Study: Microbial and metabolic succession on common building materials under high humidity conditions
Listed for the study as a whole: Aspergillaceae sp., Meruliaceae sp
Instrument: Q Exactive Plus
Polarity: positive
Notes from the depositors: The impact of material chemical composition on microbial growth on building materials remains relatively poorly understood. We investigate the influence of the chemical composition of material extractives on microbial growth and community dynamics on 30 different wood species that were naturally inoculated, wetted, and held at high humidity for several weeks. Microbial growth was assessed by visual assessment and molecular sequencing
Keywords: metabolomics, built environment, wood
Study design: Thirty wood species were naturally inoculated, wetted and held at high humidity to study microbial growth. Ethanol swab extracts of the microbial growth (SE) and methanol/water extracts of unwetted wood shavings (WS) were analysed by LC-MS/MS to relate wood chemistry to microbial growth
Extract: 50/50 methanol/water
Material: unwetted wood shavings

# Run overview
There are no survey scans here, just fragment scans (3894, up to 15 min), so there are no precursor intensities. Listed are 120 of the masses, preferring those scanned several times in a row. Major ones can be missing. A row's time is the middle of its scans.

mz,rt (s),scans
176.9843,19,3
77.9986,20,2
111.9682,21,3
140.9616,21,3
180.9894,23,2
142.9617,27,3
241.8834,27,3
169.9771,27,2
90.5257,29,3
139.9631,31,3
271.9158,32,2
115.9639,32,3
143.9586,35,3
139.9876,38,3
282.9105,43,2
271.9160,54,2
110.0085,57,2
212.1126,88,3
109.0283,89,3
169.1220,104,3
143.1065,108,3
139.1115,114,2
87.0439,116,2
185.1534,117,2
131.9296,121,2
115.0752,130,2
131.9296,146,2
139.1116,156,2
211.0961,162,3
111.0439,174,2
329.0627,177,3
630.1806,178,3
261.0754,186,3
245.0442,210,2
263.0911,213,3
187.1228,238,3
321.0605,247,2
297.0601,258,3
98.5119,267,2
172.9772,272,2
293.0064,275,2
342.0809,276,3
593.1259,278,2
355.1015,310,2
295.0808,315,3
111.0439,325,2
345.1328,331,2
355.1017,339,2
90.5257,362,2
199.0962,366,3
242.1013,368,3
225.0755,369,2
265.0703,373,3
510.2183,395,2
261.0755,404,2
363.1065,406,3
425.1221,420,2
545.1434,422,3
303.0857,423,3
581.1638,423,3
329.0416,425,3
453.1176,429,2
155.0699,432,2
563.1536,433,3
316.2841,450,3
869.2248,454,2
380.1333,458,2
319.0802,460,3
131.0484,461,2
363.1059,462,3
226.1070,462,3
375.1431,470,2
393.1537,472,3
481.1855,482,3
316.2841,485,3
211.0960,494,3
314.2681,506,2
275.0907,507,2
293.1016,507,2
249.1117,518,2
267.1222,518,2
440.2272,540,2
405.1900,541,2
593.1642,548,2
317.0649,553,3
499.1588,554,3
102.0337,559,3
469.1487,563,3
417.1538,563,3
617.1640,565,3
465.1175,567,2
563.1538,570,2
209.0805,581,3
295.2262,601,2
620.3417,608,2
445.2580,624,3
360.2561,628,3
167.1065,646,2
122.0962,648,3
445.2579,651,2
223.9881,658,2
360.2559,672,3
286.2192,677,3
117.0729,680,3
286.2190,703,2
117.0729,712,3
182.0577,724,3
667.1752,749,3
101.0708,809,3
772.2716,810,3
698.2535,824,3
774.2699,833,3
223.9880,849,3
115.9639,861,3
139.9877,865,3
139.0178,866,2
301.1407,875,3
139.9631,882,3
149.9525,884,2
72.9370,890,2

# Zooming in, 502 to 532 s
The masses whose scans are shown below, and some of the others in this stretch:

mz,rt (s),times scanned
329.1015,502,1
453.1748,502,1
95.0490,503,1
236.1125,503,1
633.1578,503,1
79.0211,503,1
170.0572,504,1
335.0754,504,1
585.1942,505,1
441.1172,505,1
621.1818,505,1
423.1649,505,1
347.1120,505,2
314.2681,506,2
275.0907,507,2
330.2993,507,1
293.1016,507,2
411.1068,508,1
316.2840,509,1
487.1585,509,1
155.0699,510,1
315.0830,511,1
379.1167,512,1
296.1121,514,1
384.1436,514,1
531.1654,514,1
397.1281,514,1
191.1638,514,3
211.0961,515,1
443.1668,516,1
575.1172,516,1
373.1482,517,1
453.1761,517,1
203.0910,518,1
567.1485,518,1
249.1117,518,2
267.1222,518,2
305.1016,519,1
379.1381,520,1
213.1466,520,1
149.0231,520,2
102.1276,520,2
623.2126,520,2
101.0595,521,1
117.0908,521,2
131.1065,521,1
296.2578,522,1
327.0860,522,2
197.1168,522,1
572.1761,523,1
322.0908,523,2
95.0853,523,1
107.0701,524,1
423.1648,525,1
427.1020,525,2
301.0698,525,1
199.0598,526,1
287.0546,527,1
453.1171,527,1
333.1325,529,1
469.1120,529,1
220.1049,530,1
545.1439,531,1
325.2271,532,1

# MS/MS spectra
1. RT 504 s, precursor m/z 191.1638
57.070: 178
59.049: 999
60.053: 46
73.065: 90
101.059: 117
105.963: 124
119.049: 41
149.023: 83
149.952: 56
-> C10H23O3+; most likely C10H22O3 as [M+H]+. No structure assigned.
Peak formulas, by exact mass:
  101.059: C5H9O2+
  73.065: C4H9O+
  59.049: C3H7O+
  57.070: C4H9+
Candidates for C10H22O3 [M+H]+, with the chance of each:
  1-(1-butoxypropan-2-yloxy)propan-2-ol, CCCCOCC(C)OCC(C)O 0.20
  2-(2-butoxypropoxy)propan-1-ol, CCCCOC(C)COC(C)CO 0.04
  not listed 0.76

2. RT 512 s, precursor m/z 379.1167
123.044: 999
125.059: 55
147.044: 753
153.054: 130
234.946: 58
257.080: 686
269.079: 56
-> Best ion formula, uncertain: C22H19O6+.
Peak formulas, by exact mass:
  257.080: C15H13O4+
  153.054: C8H9O3+
  147.044: C9H7O2+
  125.059: C7H9O2+
  123.044: C7H7O2+

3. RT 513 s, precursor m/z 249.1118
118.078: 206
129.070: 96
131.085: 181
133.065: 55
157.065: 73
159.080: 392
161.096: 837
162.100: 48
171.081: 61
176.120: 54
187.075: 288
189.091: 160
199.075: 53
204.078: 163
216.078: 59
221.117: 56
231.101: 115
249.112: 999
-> Composition C14H17O4+; not identified further.
Peak formulas, by exact mass:
  249.112: C14H17O4+ (precursor)
  231.101: C14H15O3+
  221.117: C13H17O3+
  204.078: C12H12O3+•
  199.075: C13H11O2+
  189.091: C12H13O2+
  187.075: C12H11O2+
  171.081: C12H11O+
  161.096: C11H13O+
  159.080: C11H11O+
  157.065: C11H9O+
  133.065: C9H9O+
  131.085: C10H11+
  129.070: C10H9+
  118.078: C9H10+•

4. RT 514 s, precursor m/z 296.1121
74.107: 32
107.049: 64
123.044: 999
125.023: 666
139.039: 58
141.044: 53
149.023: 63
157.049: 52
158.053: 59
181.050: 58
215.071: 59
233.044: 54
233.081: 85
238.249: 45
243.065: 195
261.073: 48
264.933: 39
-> Best ion formula, uncertain: C14H18NO6+.
Peak formulas, by exact mass:
  243.065: C14H11O4+
  233.081: C13H13O4+
  233.044: C12H9O5+
  181.050: C9H9O4+
  157.049: C7H9O4+
  149.023: C8H5O3+
  139.039: C7H7O3+
  125.023: C6H5O3+
  123.044: C7H7O2+
  107.049: C7H7O+

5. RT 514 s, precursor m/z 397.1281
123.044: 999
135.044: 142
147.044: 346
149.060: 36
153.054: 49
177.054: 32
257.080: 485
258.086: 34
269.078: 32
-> Best ion formula, uncertain: C22H21O7+. This ion alone may not settle the call.
Peak formulas, by exact mass:
  257.080: C15H13O4+
  153.054: C8H9O3+
  147.044: C9H7O2+
  135.044: C8H7O2+
  123.044: C7H7O2+

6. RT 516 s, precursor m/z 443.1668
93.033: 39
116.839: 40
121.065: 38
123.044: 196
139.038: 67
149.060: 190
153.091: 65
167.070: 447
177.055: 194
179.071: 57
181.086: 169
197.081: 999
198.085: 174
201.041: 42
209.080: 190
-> Best ion formula, uncertain: C22H28NaO8+.
Peak formulas, by exact mass:
  209.080: C11H13O4+
  197.081: C10H13O4+
  181.086: C10H13O3+
  179.071: C10H11O3+
  177.055: C10H9O3+
  167.070: C9H11O3+
  153.091: C9H13O2+
  149.060: C9H9O2+
  139.038: C7H7O3+
  123.044: C7H7O2+

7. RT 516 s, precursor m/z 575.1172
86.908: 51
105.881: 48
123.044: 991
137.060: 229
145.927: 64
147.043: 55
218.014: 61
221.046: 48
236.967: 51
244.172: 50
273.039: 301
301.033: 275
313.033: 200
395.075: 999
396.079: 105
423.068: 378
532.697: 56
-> [M+H]+ of C30H22O12; probably O=C1Oc2cc(O)c3c(c2C12c1c(O)cc(O)cc1OC2c1ccc(O)c(O)c1)OC(c1ccc(O)c(O)c1)C(O)C3 or a near isomer.
Peak formulas, by exact mass:
  395.075: C21H15O8+
  313.033: C16H9O7+
  301.033: C15H9O7+
  273.039: C14H9O6+
  147.043: C9H7O2+
  137.060: C8H9O2+
  123.044: C7H7O2+
Candidates for C30H22O12 [M+H]+, with the chance of each:
  O=C1Oc2cc(O)c3c(c2C12c1c(O)cc(O)cc1OC2c1ccc(O)c(O)c1)OC(c1ccc(O)c(O)c1)C(O)C3 0.50
  O=C1Oc2c3c(cc(O)c2C12c1c(O)cc(O)cc1OC2c1ccc(O)c(O)c1)OC(c1ccc(O)c(O)c1)C(O)C3 0.06
  O=C1C2c3c(O)cc(O)cc3OC1(c1ccc(O)c(O)c1)Oc1cc(O)c3c(c12)OC(c1ccc(O)c(O)c1)C(O)C3 (in silico) 0.04
  not listed 0.40

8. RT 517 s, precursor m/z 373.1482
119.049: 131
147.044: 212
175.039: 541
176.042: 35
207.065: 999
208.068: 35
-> [M+H]+ of C17H24O9; a weak lead is COc1cc(C=CC(=O)OCC(O)COCC(O)CO)cc(OC)c1O or something close to it.
Peak formulas, by exact mass:
  207.065: C11H11O4+
  175.039: C10H7O3+
  147.044: C9H7O2+
  119.049: C8H7O+
Candidates for C17H24O9 [M+H]+, with the chance of each:
  COc1cc(C=CC(=O)OCC(O)COCC(O)CO)cc(OC)c1O 0.05
  COc1cc(C=CC(=O)OCC(O)COC(CO)CO)cc(OC)c1O 0.05
  not listed 0.90

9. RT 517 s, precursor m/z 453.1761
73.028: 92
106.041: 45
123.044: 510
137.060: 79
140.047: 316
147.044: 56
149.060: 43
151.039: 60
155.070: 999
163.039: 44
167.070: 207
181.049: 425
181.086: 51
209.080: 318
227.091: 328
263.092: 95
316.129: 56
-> Composition C22H29O10+; not identified further.
Peak formulas, by exact mass:
  263.092: C14H15O5+
  227.091: C11H15O5+
  209.080: C11H13O4+
  181.086: C10H13O3+
  181.049: C9H9O4+
  167.070: C9H11O3+
  163.039: C9H7O3+
  155.070: C8H11O3+
  151.039: C8H7O3+
  149.060: C9H9O2+
  147.044: C9H7O2+
  140.047: C7H8O3+•
  137.060: C8H9O2+
  123.044: C7H7O2+
  73.028: C3H5O2+

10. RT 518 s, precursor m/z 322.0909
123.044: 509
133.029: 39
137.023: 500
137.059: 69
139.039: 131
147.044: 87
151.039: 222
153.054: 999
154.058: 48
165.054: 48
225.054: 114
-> Candidate ion formulas, none certain: C15H16NO7+, score 0.57. If C15H16NO7+: assigned ions: 225.054 C14H9O3+, 165.054 C9H9O3+, 153.054 C8H9O3+, 151.039 C8H7O3+, 147.044 C9H7O2+, 139.039 C7H7O3+, 137.059 C8H9O2+, 137.023 C7H5O3+, 123.044 C7H7O2+.

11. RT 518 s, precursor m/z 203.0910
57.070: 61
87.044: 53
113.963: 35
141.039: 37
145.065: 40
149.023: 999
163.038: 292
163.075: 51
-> Best ion formula, uncertain: C9H15O5+. This ion alone may not settle the call. Much of the strong signal is not assigned to this ion.

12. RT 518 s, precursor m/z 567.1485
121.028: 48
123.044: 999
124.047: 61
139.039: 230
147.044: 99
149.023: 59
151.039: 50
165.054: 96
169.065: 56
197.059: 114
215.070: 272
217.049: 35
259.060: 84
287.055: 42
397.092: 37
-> Best ion formula, uncertain: C29H27O12+.
Peak formulas, by exact mass:
  287.055: C15H11O6+
  259.060: C14H11O5+
  215.070: C13H11O3+
  197.059: C13H9O2+
  169.065: C12H9O+
  165.054: C9H9O3+
  151.039: C8H7O3+
  149.023: C8H5O3+
  147.044: C9H7O2+
  139.039: C7H7O3+
  123.044: C7H7O2+
  121.028: C7H5O2+

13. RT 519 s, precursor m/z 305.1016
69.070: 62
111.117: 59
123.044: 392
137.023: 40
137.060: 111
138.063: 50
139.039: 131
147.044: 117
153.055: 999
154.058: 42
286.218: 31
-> Composition C16H17O6+; not identified further.
Peak formulas, by exact mass:
  153.055: C8H9O3+
  147.044: C9H7O2+
  139.039: C7H7O3+
  137.060: C8H9O2+
  137.023: C7H5O3+
  123.044: C7H7O2+
  69.070: C5H9+

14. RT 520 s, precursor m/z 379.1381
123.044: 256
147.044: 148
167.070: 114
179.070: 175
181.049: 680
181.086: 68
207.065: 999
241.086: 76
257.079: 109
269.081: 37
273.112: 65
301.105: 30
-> Composition C19H23O8+; not identified further.
Peak formulas, by exact mass:
  273.112: C16H17O4+
  257.079: C15H13O4+
  241.086: C15H13O3+
  207.065: C11H11O4+
  181.086: C10H13O3+
  181.049: C9H9O4+
  179.070: C10H11O3+
  167.070: C9H11O3+
  147.044: C9H7O2+
  123.044: C7H7O2+

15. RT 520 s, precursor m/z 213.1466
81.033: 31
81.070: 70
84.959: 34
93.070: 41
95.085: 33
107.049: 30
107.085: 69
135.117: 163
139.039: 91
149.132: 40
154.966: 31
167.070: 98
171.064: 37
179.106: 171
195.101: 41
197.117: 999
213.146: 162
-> Small ions: 135.117 C10H15+, 107.085 C8H11+, 81.070 C6H9+.

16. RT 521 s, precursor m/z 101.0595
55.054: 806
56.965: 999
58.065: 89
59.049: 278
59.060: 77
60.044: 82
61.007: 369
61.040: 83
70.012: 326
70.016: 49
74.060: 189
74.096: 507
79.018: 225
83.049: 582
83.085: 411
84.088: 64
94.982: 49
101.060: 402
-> C5H9O2+; most likely C5H8O2 as [M+H]+. No structure assigned.

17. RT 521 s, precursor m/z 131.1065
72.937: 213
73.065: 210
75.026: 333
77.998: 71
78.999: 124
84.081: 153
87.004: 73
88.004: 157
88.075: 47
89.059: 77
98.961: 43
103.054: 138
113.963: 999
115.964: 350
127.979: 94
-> Small ions: 89.059 C4H9O2+, 84.081 C5H10N+, 73.065 C4H9O+. Possible markers: 84.081 (lysine or pipecolate immonium).

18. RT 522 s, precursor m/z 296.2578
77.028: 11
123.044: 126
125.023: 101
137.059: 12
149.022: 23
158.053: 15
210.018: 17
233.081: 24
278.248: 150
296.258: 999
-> C18H34NO2+; most likely C18H33NO2 as [M+H]+. No structure assigned.
Peak formulas, by exact mass:
  296.258: C18H34NO2+ (precursor)
  278.248: C18H32NO+
  137.059: C8H9O2+
  123.044: C7H7O2+

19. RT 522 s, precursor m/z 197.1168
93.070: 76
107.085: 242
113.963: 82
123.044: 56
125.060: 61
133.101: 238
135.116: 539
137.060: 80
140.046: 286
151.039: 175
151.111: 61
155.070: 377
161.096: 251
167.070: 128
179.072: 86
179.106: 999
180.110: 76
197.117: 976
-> Formula C11H16O3, ion [M+H]+. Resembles Loliolide (CC1(C)CC(O)CC2(C)OC(=O)C=C12) but not peak for peak; possibly an isomer.
Peak formulas, by exact mass:
  197.117: C11H17O3+ (precursor)
  179.106: C11H15O2+
  161.096: C11H13O+
  151.111: C10H15O+
  137.060: C8H9O2+
  135.116: C10H15+
  133.101: C10H13+
  123.044: C7H7O2+
  107.085: C8H11+
  93.070: C7H9+

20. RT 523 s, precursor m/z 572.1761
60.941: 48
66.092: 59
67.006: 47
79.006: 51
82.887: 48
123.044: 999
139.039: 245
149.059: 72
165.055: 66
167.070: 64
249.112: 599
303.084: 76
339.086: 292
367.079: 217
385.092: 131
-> Small ions: 139.039 C7H7O3+, 123.044 C7H7O2+.

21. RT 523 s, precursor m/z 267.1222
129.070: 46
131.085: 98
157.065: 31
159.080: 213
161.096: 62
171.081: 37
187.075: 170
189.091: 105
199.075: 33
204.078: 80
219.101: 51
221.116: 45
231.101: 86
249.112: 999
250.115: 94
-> C14H19O5+; most likely C14H18O5 as [M+H]+. No structure assigned.
Peak formulas, by exact mass:
  249.112: C14H17O4+
  231.101: C14H15O3+
  221.116: C13H17O3+
  219.101: C13H15O3+
  189.091: C12H13O2+
  187.075: C12H11O2+
  161.096: C11H13O+
  159.080: C11H11O+
  131.085: C10H11+
  129.070: C10H9+

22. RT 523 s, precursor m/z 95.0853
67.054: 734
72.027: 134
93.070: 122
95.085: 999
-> Best ion formula, uncertain: C7H11+.
Peak formulas, by exact mass:
  95.085: C7H11+ (precursor)
  67.054: C5H7+
Candidates for C7H10 [M+H]+, with the chance of each:
  2-ethyl-4-methylbicyclo[1.1.0]but-1(3)-ene, CCC1C2=C1C2C 0.04
  1-ethynyl-2,3-dimethylcyclopropane, C#CC1C(C)C1C 0.04
  1-ethyl-2-ethynylcyclopropane, C#CC1CC1CC 0.03
  not listed 0.89

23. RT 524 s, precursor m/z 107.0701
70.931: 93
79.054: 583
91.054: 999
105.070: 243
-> C4H11O3+; most likely C4H10O3 as [M+H]+. No structure assigned.

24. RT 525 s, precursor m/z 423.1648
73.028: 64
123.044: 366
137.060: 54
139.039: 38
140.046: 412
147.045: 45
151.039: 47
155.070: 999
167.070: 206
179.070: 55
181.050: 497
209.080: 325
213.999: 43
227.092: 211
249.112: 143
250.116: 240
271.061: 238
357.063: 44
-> C21H27O9+; most likely C21H26O9 as [M+H]+. No structure assigned.
Peak formulas, by exact mass:
  249.112: C14H17O4+
  227.092: C11H15O5+
  209.080: C11H13O4+
  181.050: C9H9O4+
  179.070: C10H11O3+
  167.070: C9H11O3+
  155.070: C8H11O3+
  151.039: C8H7O3+
  147.045: C9H7O2+
  140.046: C7H8O3+•
  137.060: C8H9O2+
  123.044: C7H7O2+
  73.028: C3H5O2+
Candidates for C21H26O9 [M+H]+, with the chance of each:
  COc1cc(C(O)C(CO)Oc2c(OC)cc(C(=O)CCO)cc2OC)ccc1O 0.34
  not listed 0.66

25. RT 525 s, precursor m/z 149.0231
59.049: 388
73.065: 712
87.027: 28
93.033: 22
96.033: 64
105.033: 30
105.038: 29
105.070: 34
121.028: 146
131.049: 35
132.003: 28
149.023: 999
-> Composition C8H5O3+; not identified further. A better scan would help confirm this.

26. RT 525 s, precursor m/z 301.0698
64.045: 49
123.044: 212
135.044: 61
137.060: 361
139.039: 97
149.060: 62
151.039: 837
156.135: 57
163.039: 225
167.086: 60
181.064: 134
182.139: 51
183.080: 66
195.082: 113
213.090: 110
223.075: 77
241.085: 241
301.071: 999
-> Composition C16H13O6+; not identified further.
Peak formulas, by exact mass:
  301.071: C16H13O6+ (precursor)
  223.075: C15H11O2+
  213.090: C14H13O2+
  183.080: C13H11O+
  181.064: C13H9O+
  167.086: C13H11+
  163.039: C9H7O3+
  151.039: C8H7O3+
  149.060: C9H9O2+
  139.039: C7H7O3+
  137.060: C8H9O2+
  135.044: C8H7O2+
  123.044: C7H7O2+

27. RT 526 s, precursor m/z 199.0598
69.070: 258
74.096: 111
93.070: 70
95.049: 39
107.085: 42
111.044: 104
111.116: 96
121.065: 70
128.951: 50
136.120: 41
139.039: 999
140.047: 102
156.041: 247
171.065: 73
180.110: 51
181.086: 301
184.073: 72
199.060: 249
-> C9H11O5+; most likely C9H10O5 as [M+H]+. No structure assigned.
Peak formulas, by exact mass:
  199.060: C9H11O5+ (precursor)
  171.065: C8H11O4+
  156.041: C7H8O4+•
  140.047: C7H8O3+•
  139.039: C7H7O3+
  121.065: C8H9O+
  111.044: C6H7O2+
  93.070: C7H9+
  69.070: C5H9+

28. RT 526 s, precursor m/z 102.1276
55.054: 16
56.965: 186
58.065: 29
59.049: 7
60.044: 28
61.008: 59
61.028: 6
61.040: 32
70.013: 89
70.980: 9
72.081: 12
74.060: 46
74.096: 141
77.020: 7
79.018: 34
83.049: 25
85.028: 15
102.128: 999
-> Composition C6H16N+; not identified further.

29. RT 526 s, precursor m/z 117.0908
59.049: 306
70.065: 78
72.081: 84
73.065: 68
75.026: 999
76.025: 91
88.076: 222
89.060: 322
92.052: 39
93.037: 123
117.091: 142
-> Best ion formula, uncertain: C6H13O2+. Much of the strong signal is not assigned to this ion.

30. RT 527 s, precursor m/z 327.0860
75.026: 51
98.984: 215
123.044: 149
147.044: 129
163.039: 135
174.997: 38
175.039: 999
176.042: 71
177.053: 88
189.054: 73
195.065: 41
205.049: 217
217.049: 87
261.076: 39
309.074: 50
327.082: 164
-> Composition C18H15O6+; not identified further.
Peak formulas, by exact mass:
  327.082: C18H15O6+ (precursor)
  309.074: C18H13O5+
  217.049: C12H9O4+
  205.049: C11H9O4+
  195.065: C10H11O4+
  189.054: C11H9O3+
  177.053: C10H9O3+
  175.039: C10H7O3+
  163.039: C9H7O3+
  147.044: C9H7O2+
  123.044: C7H7O2+

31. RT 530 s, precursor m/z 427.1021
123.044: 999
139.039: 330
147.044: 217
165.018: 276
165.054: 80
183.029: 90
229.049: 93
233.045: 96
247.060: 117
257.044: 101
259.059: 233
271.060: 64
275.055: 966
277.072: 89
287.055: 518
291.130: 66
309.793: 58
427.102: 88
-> C22H19O9+; most likely C22H18O9 as [M+H]+. No structure assigned.
Peak formulas, by exact mass:
  427.102: C22H19O9+ (precursor)
  287.055: C15H11O6+
  275.055: C14H11O6+
  271.060: C15H11O5+
  259.059: C14H11O5+
  257.044: C14H9O5+
  247.060: C13H11O5+
  233.045: C12H9O5+
  229.049: C13H9O4+
  183.029: C8H7O5+
  165.054: C9H9O3+
  165.018: C8H5O4+
  147.044: C9H7O2+
  139.039: C7H7O3+
  123.044: C7H7O2+

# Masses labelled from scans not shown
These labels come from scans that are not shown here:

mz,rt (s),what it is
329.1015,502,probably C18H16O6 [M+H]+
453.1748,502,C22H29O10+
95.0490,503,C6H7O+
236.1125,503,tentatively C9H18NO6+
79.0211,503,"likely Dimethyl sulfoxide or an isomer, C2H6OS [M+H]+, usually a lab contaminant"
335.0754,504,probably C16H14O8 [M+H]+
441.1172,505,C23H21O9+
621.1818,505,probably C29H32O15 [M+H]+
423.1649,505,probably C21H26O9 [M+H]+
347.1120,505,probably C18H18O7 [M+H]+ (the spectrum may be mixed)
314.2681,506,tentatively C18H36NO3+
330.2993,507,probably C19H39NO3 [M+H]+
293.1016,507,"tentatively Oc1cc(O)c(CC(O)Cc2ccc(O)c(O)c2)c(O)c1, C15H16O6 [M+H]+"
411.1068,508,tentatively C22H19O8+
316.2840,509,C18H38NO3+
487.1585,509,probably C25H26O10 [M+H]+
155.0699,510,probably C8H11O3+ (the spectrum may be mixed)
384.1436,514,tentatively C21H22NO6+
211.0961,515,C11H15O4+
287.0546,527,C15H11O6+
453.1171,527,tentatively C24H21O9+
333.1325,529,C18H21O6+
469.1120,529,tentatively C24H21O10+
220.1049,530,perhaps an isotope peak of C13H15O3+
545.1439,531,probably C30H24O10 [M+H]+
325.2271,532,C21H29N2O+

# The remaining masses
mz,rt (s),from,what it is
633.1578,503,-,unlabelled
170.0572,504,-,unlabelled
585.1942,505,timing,probably [2M+H]+ of the molecule that gives 293.1016 (tentatively Oc1cc(O)c(CC(O)Cc2ccc(O)c(O)c2)c(O)c1)
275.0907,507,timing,probably [M+H-H2O]+ of the molecule that gives 293.1016 (tentatively Oc1cc(O)c(CC(O)Cc2ccc(O)c(O)c2)c(O)c1)
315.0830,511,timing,probably [M+Na]+ of the molecule that gives 293.1016 (tentatively Oc1cc(O)c(CC(O)Cc2ccc(O)c(O)c2)c(O)c1)
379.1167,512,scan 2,tentatively C22H19O6+
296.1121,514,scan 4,tentatively C14H18NO6+
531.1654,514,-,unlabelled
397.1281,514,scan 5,tentatively C22H21O7+
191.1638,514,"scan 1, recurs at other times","probably C10H22O3 [M+H]+ (perhaps background, or a peak's tail)"
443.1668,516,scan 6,tentatively C22H28NaO8+
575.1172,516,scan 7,"likely O=C1Oc2cc(O)c3c(c2C12c1c(O)cc(O)cc1OC2c1ccc(O)c(O)c1)OC(c1ccc(O)c(O)c1)C(O)C3 or an isomer, C30H22O12 [M+H]+"
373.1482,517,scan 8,"tentatively COc1cc(C=CC(=O)OCC(O)COCC(O)CO)cc(OC)c1O or an isomer, C17H24O9 [M+H]+"
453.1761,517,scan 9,C22H29O10+
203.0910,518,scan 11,tentatively C9H15O5+ (the spectrum may be mixed)
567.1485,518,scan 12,tentatively C29H27O12+
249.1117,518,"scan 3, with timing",probably [M+H-H2O]+ of the molecule that gives 267.1222 (C14H18O5)
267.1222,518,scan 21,probably C14H18O5 [M+H]+
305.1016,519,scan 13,C16H17O6+
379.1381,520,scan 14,C19H23O8+
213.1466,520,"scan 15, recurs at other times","unlabelled (perhaps background, or a peak's tail)"
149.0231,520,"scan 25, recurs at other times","probably C8H5O3+ (perhaps background, or a peak's tail)"
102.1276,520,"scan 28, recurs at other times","probably C6H16N+ (perhaps background, or a peak's tail)"
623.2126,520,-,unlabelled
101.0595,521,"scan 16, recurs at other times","probably C5H8O2 [M+H]+ (perhaps background, or a peak's tail)"
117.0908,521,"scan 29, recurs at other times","tentatively C6H13O2+ (the spectrum may be mixed) (perhaps background, or a peak's tail)"
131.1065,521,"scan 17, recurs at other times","unlabelled (perhaps background, or a peak's tail)"
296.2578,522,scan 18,probably C18H33NO2 [M+H]+
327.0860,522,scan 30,C18H15O6+
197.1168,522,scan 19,"tentatively Loliolide or an isomer, C11H16O3 [M+H]+"
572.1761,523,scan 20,unlabelled
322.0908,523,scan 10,unlabelled
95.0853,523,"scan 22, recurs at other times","tentatively C7H11+ (perhaps background, or a peak's tail)"
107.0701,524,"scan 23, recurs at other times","probably C4H10O3 [M+H]+ (perhaps background, or a peak's tail)"
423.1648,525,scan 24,probably C21H26O9 [M+H]+
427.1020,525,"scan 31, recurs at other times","probably C22H18O9 [M+H]+ (perhaps background, or a peak's tail)"
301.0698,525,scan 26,C16H13O6+
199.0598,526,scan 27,probably C9H10O5 [M+H]+

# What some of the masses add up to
- At 507 s, 4 masses probably come from one molecule, tentatively Oc1cc(O)c(CC(O)Cc2ccc(O)c(O)c2)c(O)c1 (C15H16O6): 293.1016 [M+H]+, 315.0830 [M+Na]+, 275.0907 [M+H-H2O]+ and 585.1942 [2M+H]+.
- At 518 s, 2 masses probably come from one molecule, C14H18O5: 267.1222 [M+H]+ and 249.1117 [M+H-H2O]+.